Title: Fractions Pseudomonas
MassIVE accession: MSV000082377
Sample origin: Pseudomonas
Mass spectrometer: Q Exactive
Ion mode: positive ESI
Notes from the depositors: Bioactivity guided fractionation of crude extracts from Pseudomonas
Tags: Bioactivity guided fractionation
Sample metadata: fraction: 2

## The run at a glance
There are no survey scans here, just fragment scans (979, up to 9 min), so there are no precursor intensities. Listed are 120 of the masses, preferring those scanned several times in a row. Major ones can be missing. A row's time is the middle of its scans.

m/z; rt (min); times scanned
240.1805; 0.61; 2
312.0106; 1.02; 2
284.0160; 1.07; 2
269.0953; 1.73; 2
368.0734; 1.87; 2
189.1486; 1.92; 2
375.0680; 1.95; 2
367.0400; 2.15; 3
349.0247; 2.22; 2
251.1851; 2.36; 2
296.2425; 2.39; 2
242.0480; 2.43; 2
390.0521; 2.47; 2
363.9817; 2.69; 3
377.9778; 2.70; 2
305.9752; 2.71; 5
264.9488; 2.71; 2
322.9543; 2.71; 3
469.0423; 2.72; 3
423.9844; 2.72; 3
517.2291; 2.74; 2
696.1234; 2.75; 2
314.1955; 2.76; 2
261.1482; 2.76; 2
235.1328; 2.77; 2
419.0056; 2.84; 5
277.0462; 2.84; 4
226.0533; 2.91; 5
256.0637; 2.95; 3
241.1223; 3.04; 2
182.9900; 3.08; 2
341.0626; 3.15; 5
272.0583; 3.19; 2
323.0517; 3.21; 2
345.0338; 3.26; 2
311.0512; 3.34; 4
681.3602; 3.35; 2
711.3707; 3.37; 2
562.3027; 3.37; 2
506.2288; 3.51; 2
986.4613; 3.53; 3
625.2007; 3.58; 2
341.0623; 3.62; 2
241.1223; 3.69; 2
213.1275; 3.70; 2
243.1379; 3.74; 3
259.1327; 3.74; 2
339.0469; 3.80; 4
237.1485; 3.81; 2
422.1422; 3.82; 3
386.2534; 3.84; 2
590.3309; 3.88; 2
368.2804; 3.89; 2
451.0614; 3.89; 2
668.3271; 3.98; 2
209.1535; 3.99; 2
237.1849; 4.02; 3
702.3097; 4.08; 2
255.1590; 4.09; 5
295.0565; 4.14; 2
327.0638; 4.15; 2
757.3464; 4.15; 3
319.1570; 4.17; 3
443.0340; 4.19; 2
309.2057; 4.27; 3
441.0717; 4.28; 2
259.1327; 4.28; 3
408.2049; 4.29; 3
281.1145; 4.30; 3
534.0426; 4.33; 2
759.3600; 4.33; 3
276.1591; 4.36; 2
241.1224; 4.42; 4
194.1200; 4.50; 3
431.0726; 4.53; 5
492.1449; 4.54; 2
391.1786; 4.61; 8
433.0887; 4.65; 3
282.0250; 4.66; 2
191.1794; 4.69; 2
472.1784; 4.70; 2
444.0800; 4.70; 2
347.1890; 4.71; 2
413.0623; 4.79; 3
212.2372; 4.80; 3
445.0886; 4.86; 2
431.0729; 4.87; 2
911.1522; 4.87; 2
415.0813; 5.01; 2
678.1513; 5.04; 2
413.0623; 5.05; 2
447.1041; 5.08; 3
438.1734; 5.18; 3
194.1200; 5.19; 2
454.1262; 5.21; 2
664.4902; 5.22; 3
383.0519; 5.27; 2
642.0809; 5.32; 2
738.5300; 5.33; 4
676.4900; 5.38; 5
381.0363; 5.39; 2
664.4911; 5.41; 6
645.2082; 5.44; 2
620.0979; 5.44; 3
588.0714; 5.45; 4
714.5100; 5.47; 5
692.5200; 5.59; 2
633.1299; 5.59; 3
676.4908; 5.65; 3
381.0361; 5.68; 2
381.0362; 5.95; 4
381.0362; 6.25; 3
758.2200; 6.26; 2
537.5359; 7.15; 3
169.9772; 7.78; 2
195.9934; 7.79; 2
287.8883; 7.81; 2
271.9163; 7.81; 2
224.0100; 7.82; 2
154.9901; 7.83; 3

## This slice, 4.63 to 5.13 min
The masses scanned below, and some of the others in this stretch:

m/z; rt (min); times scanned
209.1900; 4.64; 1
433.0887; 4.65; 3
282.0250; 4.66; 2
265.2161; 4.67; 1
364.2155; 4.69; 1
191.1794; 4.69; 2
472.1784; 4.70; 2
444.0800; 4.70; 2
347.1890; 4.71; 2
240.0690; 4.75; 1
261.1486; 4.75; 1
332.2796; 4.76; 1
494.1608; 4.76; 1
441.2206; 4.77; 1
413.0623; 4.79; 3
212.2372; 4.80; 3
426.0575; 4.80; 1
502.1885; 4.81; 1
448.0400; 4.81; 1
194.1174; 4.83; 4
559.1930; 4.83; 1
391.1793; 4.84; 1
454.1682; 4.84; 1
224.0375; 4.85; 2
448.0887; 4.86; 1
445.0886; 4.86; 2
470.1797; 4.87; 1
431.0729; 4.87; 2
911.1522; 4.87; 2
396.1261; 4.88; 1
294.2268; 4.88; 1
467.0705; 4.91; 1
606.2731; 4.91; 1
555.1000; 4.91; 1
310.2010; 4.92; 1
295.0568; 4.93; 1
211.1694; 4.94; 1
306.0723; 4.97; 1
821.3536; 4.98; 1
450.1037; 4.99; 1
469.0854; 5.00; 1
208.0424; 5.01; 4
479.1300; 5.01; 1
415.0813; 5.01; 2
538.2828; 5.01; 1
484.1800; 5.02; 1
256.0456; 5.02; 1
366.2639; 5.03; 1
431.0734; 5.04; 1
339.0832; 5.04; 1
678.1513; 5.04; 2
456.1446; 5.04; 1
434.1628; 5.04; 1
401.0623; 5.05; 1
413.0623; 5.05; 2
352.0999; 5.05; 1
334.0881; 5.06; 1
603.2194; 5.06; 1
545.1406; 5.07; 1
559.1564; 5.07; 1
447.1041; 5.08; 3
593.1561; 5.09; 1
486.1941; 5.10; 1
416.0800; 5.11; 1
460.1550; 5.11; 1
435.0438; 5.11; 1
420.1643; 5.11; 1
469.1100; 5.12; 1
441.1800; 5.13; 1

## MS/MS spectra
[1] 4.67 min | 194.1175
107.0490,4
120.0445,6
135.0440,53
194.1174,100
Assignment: Ion C11H16NO2+, likely [M+H]+ of C11H15NO2; structure open.
Assigned peaks:
  m/z 194.1174 C11H16NO2+ (precursor)
  m/z 135.0440 C8H7O2+
  m/z 120.0445 C7H6NO+
  m/z 107.0490 C7H7O+
Chance of each structure for C11H15NO2 [M+H]+:
  10% CNC(C)Cc1cccc(C(=O)O)c1 (in silico)
  6% 1,3-Benzodioxolylbutanamine, CCC(N)Cc1ccc2c(c1)OCO2
  84% other

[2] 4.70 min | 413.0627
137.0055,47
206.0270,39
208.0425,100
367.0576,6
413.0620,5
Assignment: Likely iron adduct ion: FeC12H23NO11+.

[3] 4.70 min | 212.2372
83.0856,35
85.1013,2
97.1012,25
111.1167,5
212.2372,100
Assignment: Ion formula C14H30N+; adduct and structure open.
Assigned peaks:
  m/z 212.2372 C14H30N+ (precursor)
  m/z 111.1167 C8H15+
  m/z 97.1012 C7H13+
  m/z 85.1013 C6H13+
  m/z 83.0856 C6H11+

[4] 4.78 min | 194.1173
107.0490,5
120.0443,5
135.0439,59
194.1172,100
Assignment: Ion formula C11H16NO2+; adduct and structure open.
Assigned peaks:
  m/z 194.1172 C11H16NO2+ (precursor)
  m/z 135.0439 C8H7O2+
  m/z 120.0443 C7H6NO+
  m/z 107.0490 C7H7O+

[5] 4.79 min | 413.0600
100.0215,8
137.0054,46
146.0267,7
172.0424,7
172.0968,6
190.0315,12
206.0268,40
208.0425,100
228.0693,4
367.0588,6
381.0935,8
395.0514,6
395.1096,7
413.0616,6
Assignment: Likely iron adduct ion: FeC12H23NO11+.

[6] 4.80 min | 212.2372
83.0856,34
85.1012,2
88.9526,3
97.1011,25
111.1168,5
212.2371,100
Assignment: Ion formula C14H30N+; adduct and structure open.
Assigned peaks:
  m/z 212.2371 C14H30N+ (precursor)
  m/z 111.1168 C8H15+
  m/z 97.1011 C7H13+
  m/z 85.1012 C6H13+
  m/z 83.0856 C6H11+

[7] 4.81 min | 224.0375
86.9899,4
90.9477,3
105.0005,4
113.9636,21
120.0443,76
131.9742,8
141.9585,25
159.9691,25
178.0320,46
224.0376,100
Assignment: [M+H]+ of C10H9NO3S; best candidate, uncertain: Dihydroaeruginoic acid, O=C(O)C1CSC(c2ccccc2O)=N1.
Assigned peaks:
  m/z 224.0376 C10H10NO3S+ (precursor)
  m/z 178.0320 C9H8NOS+
  m/z 141.9585 C4NO3S+
  m/z 131.9742 C3H2NO3S+
  m/z 120.0443 C7H6NO+
  m/z 113.9636 C3NO2S+
  m/z 105.0005 C3H5O2S+
  m/z 86.9899 C3H3OS+
Chance of each structure for C10H9NO3S [M+H]+:
  66% Dihydroaeruginoic acid, O=C(O)C1CSC(c2ccccc2O)=N1
  4% O=C(O)C1CSC(c2ccc(O)cc2)=N1
  4% O=C(O)C1CN=C(c2cccc(O)c2)S1
  3% O=C(O)C1CN=C(c2ccccc2O)S1
  23% other

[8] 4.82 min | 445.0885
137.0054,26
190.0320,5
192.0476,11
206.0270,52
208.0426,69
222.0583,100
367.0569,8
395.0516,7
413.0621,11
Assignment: Best ion formula, uncertain: C21H21N2O5S2+.
Assigned peaks:
  m/z 413.0621 C20H17N2O4S2+
  m/z 395.0516 C20H15N2O3S2+
  m/z 367.0569 C19H15N2O2S2+
  m/z 222.0583 C11H12NO2S+
  m/z 208.0426 C10H10NO2S+
  m/z 206.0270 C10H8NO2S+
  m/z 192.0476 C10H10NOS+
  m/z 190.0320 C10H8NOS+
  m/z 137.0054 C7H5OS+

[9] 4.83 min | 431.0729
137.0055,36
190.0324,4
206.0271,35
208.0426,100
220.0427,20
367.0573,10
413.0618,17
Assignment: Ion C20H19N2O5S2+, likely [M+H]+ of C20H18N2O5S2; structure open.
Assigned peaks:
  m/z 413.0618 C20H17N2O4S2+
  m/z 367.0573 C19H15N2O2S2+
  m/z 220.0427 C11H10NO2S+
  m/z 208.0426 C10H10NO2S+
  m/z 206.0271 C10H8NO2S+
  m/z 190.0324 C10H8NOS+
  m/z 137.0055 C7H5OS+

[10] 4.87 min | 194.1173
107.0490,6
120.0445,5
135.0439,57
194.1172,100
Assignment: Ion formula C11H16NO2+; adduct and structure open.
Assigned peaks:
  m/z 194.1172 C11H16NO2+ (precursor)
  m/z 135.0439 C8H7O2+
  m/z 120.0445 C7H6NO+
  m/z 107.0490 C7H7O+

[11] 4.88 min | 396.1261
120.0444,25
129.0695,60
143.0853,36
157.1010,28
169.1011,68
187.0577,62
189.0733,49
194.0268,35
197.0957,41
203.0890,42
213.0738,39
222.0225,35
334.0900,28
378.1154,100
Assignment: Ion C22H22NO4S+, likely [M+H]+ of C22H21NO4S; structure open.
Assigned peaks:
  m/z 378.1154 C22H20NO3S+
  m/z 334.0900 C20H16NO2S+
  m/z 222.0225 C10H8NO3S+
  m/z 213.0738 C14H13S+
  m/z 203.0890 C13H15S+
  m/z 197.0957 C14H13O+
  m/z 194.0268 C9H8NO2S+
  m/z 189.0733 C12H13S+
  m/z 187.0577 C12H11S+
  m/z 169.1011 C13H13+
  m/z 157.1010 C12H13+
  m/z 143.0853 C11H11+
  m/z 129.0695 C10H9+
  m/z 120.0444 C7H6NO+

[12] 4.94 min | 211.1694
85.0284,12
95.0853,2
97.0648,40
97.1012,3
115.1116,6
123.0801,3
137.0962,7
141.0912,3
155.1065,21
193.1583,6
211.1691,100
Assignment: Ion formula C13H23O2+; adduct and structure open.
Assigned peaks:
  m/z 211.1691 C13H23O2+ (precursor)
  m/z 193.1583 C13H21O+
  m/z 155.1065 C9H15O2+
  m/z 141.0912 C8H13O2+
  m/z 137.0962 C9H13O+
  m/z 123.0801 C8H11O+
  m/z 115.1116 C7H15O+
  m/z 97.1012 C7H13+
  m/z 97.0648 C6H9O+
  m/z 95.0853 C7H11+
  m/z 85.0284 C4H5O2+

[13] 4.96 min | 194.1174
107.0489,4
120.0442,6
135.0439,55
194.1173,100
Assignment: Ion formula C11H16NO2+; adduct and structure open.
Assigned peaks:
  m/z 194.1173 C11H16NO2+ (precursor)
  m/z 135.0439 C8H7O2+
  m/z 120.0442 C7H6NO+
  m/z 107.0489 C7H7O+
Chance of each structure for C11H16NO2 [M]+:
  15% (4-carboxyphenyl)methyl-trimethylazanium, C[N+](C)(C)Cc1ccc(C(=O)O)cc1
  7% C[N+](C)(C)CC(=O)c1ccc(O)cc1 (in silico)
  78% other

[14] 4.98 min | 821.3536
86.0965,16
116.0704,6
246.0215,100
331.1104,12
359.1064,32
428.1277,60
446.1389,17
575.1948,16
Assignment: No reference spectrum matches. Formula: undetermined. Low-mass fragments fit 116.0704 C5H10NO2+, 86.0965 C5H12N+. Often a marker: 86.0965 (leucine or isoleucine immonium); isomers are possible.

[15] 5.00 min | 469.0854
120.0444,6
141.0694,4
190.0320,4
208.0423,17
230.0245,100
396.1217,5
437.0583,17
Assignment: Ion C21H22N2NaO5S2+, likely [M+Na]+ of C21H22N2O5S2; structure open. Another ion of the same compound would help confirm this.
Assigned peaks:
  m/z 437.0583 C20H18N2NaO4S2+
  m/z 208.0423 C10H10NO2S+
  m/z 141.0694 C11H9+
  m/z 120.0444 C7H6NO+

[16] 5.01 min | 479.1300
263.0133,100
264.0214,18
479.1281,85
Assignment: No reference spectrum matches. Ranked ion formulas (unconfirmed): C21H23N2O11+ 0.89. Top candidate: [M+H]+ of C21H22N2O11.

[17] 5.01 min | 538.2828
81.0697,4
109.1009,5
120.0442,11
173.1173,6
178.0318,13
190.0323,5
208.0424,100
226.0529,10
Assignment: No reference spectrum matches. Ranked ion formulas (unconfirmed): C28H44NO7S+ 0.88. Top candidate: [M+H]+ of C28H43NO7S. Assuming C28H44NO7S+: peaks explained: 226.0529 C10H12NO3S+, 208.0424 C10H10NO2S+, 190.0323 C10H8NOS+, 178.0318 C9H8NOS+, 173.1173 C9H17O3+, 120.0442 C7H6NO+, 109.1009 C8H13+, 81.0697 C6H9+.

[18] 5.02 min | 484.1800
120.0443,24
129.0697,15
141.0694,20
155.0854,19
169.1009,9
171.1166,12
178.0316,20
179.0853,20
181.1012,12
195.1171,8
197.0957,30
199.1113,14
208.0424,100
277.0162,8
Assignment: Best ion formula, uncertain: C26H30NO6S+.
Assigned peaks:
  m/z 277.0162 C13H9O5S+
  m/z 208.0424 C10H10NO2S+
  m/z 199.1113 C14H15O+
  m/z 197.0957 C14H13O+
  m/z 195.1171 C15H15+
  m/z 181.1012 C14H13+
  m/z 179.0853 C14H11+
  m/z 178.0316 C9H8NOS+
  m/z 171.1166 C13H15+
  m/z 169.1009 C13H13+
  m/z 155.0854 C12H11+
  m/z 141.0694 C11H9+
  m/z 129.0697 C10H9+
  m/z 120.0443 C7H6NO+

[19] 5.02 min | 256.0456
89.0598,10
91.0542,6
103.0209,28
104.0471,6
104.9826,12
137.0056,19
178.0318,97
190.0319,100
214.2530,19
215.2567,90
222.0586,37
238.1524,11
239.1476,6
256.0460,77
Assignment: Ion C11H14NO2S2+, likely [M+H]+ of C11H13NO2S2; structure open.
Assigned peaks:
  m/z 256.0460 C11H14NO2S2+ (precursor)
  m/z 222.0586 C11H12NO2S+
  m/z 190.0319 C10H8NOS+
  m/z 178.0318 C9H8NOS+
  m/z 137.0056 C7H5OS+
  m/z 104.9826 C3H5S2+
  m/z 103.0209 C4H7OS+
  m/z 91.0542 C7H7+

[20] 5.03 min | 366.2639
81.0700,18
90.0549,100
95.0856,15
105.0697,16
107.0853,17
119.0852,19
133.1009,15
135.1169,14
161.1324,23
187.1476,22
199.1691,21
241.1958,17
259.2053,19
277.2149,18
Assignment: Ion formula C21H36NO4+; adduct and structure open.
Assigned peaks:
  m/z 277.2149 C18H29O2+
  m/z 259.2053 C18H27O+
  m/z 241.1958 C18H25+
  m/z 199.1691 C12H23O2+
  m/z 187.1476 C14H19+
  m/z 161.1324 C12H17+
  m/z 135.1169 C10H15+
  m/z 133.1009 C10H13+
  m/z 119.0852 C9H11+
  m/z 107.0853 C8H11+
  m/z 105.0697 C8H9+
  m/z 95.0856 C7H11+
  m/z 90.0549 C3H8NO2+
  m/z 81.0700 C6H9+

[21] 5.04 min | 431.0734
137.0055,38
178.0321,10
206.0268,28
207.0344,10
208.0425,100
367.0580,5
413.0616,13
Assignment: Ion C20H19N2O5S2+, likely [M+H]+ of C20H18N2O5S2; structure open.
Assigned peaks:
  m/z 413.0616 C20H17N2O4S2+
  m/z 367.0580 C19H15N2O2S2+
  m/z 208.0425 C10H10NO2S+
  m/z 206.0268 C10H8NO2S+
  m/z 178.0321 C9H8NOS+
  m/z 137.0055 C7H5OS+

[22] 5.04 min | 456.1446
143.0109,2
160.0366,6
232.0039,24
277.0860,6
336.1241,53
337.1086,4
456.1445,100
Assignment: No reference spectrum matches. Formula: undetermined.

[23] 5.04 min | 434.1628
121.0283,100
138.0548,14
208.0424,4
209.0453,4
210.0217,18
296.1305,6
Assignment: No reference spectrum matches. Ranked ion formulas (unconfirmed): C22H28NO6S+ 0.87. Assuming C22H28NO6S+: fragments: 296.1305 C15H22NO3S+, 210.0217 C9H8NO3S+, 209.0453 C10H9O5+, 208.0424 C10H10NO2S+, 138.0548 C7H8NO2+, 121.0283 C7H5O2+.

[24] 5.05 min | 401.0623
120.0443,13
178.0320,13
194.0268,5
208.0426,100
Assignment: Best ion formula, uncertain: C19H17N2O4S2+.
Assigned peaks:
  m/z 208.0426 C10H10NO2S+
  m/z 194.0268 C9H8NO2S+
  m/z 178.0320 C9H8NOS+
  m/z 120.0443 C7H6NO+

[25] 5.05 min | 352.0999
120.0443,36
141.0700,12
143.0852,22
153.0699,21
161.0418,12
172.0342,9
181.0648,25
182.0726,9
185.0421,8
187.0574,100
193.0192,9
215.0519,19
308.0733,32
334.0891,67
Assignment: Ion C20H18NO3S+, likely [M+H]+ of C20H17NO3S; structure open.
Assigned peaks:
  m/z 334.0891 C20H16NO2S+
  m/z 308.0733 C18H14NO2S+
  m/z 215.0519 C13H11OS+
  m/z 187.0574 C12H11S+
  m/z 185.0421 C12H9S+
  m/z 181.0648 C13H9O+
  m/z 161.0418 C10H9S+
  m/z 153.0699 C12H9+
  m/z 143.0852 C11H11+
  m/z 141.0700 C11H9+
  m/z 120.0443 C7H6NO+
Chance of each structure for C20H17NO3S [M+H]+:
  15% CC(=CC(=O)Nc1ccccc1C(=O)O)c1sc2ccccc2c1C
  8% Cc1ccc(S(=O)(=O)NC2c3ccccc3Oc3ccccc32)cc1
  77% other

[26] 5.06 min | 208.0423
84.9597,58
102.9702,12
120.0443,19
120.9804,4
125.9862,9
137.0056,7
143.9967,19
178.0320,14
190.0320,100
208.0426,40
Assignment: Ion formula C10H10NO2S+; adduct and structure open. Possibly formed in the source.
Assigned peaks:
  m/z 208.0426 C10H10NO2S+ (precursor)
  m/z 190.0320 C10H8NOS+
  m/z 178.0320 C9H8NOS+
  m/z 137.0056 C7H5OS+
  m/z 120.0443 C7H6NO+

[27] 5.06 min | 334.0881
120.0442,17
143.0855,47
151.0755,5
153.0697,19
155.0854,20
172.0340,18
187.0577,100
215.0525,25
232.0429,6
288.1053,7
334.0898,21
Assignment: Elutes with scan 25, and together they fit one molecule, C20H17NO3S, as [M+H]+ there and [M+H-H2O]+ here. The ion is then C20H16NO2S+.
Assigned peaks:
  m/z 334.0898 C20H16NO2S+ (precursor)
  m/z 232.0429 C12H10NO2S+
  m/z 215.0525 C13H11OS+
  m/z 187.0577 C12H11S+
  m/z 172.0340 C11H8S+•
  m/z 155.0854 C12H11+
  m/z 153.0697 C12H9+
  m/z 143.0855 C11H11+
  m/z 120.0442 C7H6NO+

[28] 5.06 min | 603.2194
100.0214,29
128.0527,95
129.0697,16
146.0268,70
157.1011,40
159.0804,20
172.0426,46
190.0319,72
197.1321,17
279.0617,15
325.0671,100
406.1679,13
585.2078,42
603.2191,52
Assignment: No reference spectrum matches. Ranked ion formulas (unconfirmed): C30H39N2O7S2+ 0.12. Losses from the precursor: H2O to 585.2078. Low-mass fragments fit 157.1011 C12H13+, 129.0697 C10H9+.

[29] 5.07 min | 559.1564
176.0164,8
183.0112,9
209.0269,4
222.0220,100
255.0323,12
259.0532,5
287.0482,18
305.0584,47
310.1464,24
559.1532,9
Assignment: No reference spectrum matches. Ranked ion formulas (unconfirmed): C27H31N2O7S2+ 0.41.

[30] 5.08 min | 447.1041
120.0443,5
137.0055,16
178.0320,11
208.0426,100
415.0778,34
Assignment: Appears at about the same time as scan 15, and the two masses fit one molecule, C21H22N2O5S2, as [M+Na]+ there and [M+H]+ here. That would make the ion C21H23N2O5S2+.
Assigned peaks:
  m/z 415.0778 C20H19N2O4S2+
  m/z 208.0426 C10H10NO2S+
  m/z 178.0320 C9H8NOS+
  m/z 137.0055 C7H5OS+
  m/z 120.0443 C7H6NO+

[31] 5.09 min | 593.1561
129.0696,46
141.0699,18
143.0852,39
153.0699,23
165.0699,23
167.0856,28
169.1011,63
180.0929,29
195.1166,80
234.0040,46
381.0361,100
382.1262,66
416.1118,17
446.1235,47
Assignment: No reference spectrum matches. Formula: undetermined. Low-mass fragments fit 169.1011 C13H13+, 143.0852 C11H11+, 141.0699 C11H9+, 129.0696 C10H9+.

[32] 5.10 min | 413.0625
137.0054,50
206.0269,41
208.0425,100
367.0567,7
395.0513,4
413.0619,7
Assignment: Comes out with scan 21, and the two masses fit one molecule, C20H18N2O5S2, as [M+H]+ there and [M+H-H2O]+ here. Going by this scan only: Likely iron adduct ion: FeC12H23NO11+.

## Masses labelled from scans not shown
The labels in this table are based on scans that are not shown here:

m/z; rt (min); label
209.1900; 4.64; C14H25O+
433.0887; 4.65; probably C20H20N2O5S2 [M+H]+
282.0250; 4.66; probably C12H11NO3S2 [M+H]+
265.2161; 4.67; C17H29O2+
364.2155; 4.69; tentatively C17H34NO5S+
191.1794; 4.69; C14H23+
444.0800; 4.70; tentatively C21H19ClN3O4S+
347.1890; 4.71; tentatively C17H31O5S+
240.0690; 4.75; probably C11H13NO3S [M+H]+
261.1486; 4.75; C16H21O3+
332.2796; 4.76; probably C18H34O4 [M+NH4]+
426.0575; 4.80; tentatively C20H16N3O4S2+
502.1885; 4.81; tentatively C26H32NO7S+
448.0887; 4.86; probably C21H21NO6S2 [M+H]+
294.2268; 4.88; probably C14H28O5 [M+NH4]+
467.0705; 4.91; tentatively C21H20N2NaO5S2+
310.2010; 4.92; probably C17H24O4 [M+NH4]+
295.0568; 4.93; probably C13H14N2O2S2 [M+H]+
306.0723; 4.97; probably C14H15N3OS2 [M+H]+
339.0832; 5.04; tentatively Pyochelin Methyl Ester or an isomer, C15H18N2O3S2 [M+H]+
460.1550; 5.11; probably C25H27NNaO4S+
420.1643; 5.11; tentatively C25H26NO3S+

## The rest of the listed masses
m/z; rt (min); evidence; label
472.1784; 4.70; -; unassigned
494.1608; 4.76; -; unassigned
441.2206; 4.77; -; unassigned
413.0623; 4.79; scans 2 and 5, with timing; probably [M+H-H2O]+ of the molecule that gives 431.0729 (C20H18N2O5S2)
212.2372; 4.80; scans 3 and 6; C14H30N+
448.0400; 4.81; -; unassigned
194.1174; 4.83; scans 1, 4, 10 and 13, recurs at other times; probably C11H15NO2 [M+H]+ (perhaps background, or a peak's tail)
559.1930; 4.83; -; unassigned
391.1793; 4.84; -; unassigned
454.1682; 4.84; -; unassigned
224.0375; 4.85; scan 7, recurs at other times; tentatively Dihydroaeruginoic acid, C10H9NO3S [M+H]+ (perhaps background, or a peak's tail)
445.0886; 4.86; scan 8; tentatively C21H21N2O5S2+
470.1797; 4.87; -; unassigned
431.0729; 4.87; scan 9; probably C20H18N2O5S2 [M+H]+
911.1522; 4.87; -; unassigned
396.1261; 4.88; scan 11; probably C22H21NO4S [M+H]+
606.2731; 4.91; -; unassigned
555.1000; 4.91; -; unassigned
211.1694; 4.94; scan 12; C13H23O2+
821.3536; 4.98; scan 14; unassigned
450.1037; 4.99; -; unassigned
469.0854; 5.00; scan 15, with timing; probably [M+Na]+ of the molecule that gives 447.1041 (C21H22N2O5S2)
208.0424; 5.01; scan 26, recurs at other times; probably C10H10NO2S+ (perhaps background, or a peak's tail)
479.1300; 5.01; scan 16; unassigned
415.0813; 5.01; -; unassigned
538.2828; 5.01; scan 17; unassigned
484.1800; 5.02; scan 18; tentatively C26H30NO6S+
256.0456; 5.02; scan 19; probably C11H13NO2S2 [M+H]+
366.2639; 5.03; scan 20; C21H36NO4+
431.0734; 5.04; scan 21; probably C20H18N2O5S2 [M+H]+
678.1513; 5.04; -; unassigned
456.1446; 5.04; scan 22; unassigned
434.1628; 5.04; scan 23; unassigned
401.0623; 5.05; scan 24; tentatively C19H17N2O4S2+
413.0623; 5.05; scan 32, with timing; probably [M+H-H2O]+ of the molecule that gives 431.0734 (C20H18N2O5S2)
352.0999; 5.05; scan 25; probably C20H17NO3S [M+H]+
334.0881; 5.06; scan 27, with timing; probably [M+H-H2O]+ of the molecule that gives 352.0999 (C20H17NO3S)
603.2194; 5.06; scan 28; unassigned
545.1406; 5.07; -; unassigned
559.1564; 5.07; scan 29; unassigned
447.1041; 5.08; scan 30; probably C21H22N2O5S2 [M+H]+
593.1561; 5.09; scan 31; unassigned
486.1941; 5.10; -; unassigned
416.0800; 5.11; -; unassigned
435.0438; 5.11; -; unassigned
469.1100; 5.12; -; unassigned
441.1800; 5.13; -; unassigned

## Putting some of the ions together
- At 4.87 min, 2 masses probably come from one molecule, C20H18N2O5S2: 431.0729 [M+H]+ and 413.0623 [M+H-H2O]+.
- At 5.04 min, 2 masses probably come from one molecule, C20H18N2O5S2: 431.0734 [M+H]+ and 413.0623 [M+H-H2O]+.
- At 5.05 min, 2 masses probably come from one molecule, C20H17NO3S: 352.0999 [M+H]+ and 334.0881 [M+H-H2O]+.
- At 5.08 min, 2 masses probably come from one molecule, C21H22N2O5S2: 447.1041 [M+H]+ and 469.0854 [M+Na]+.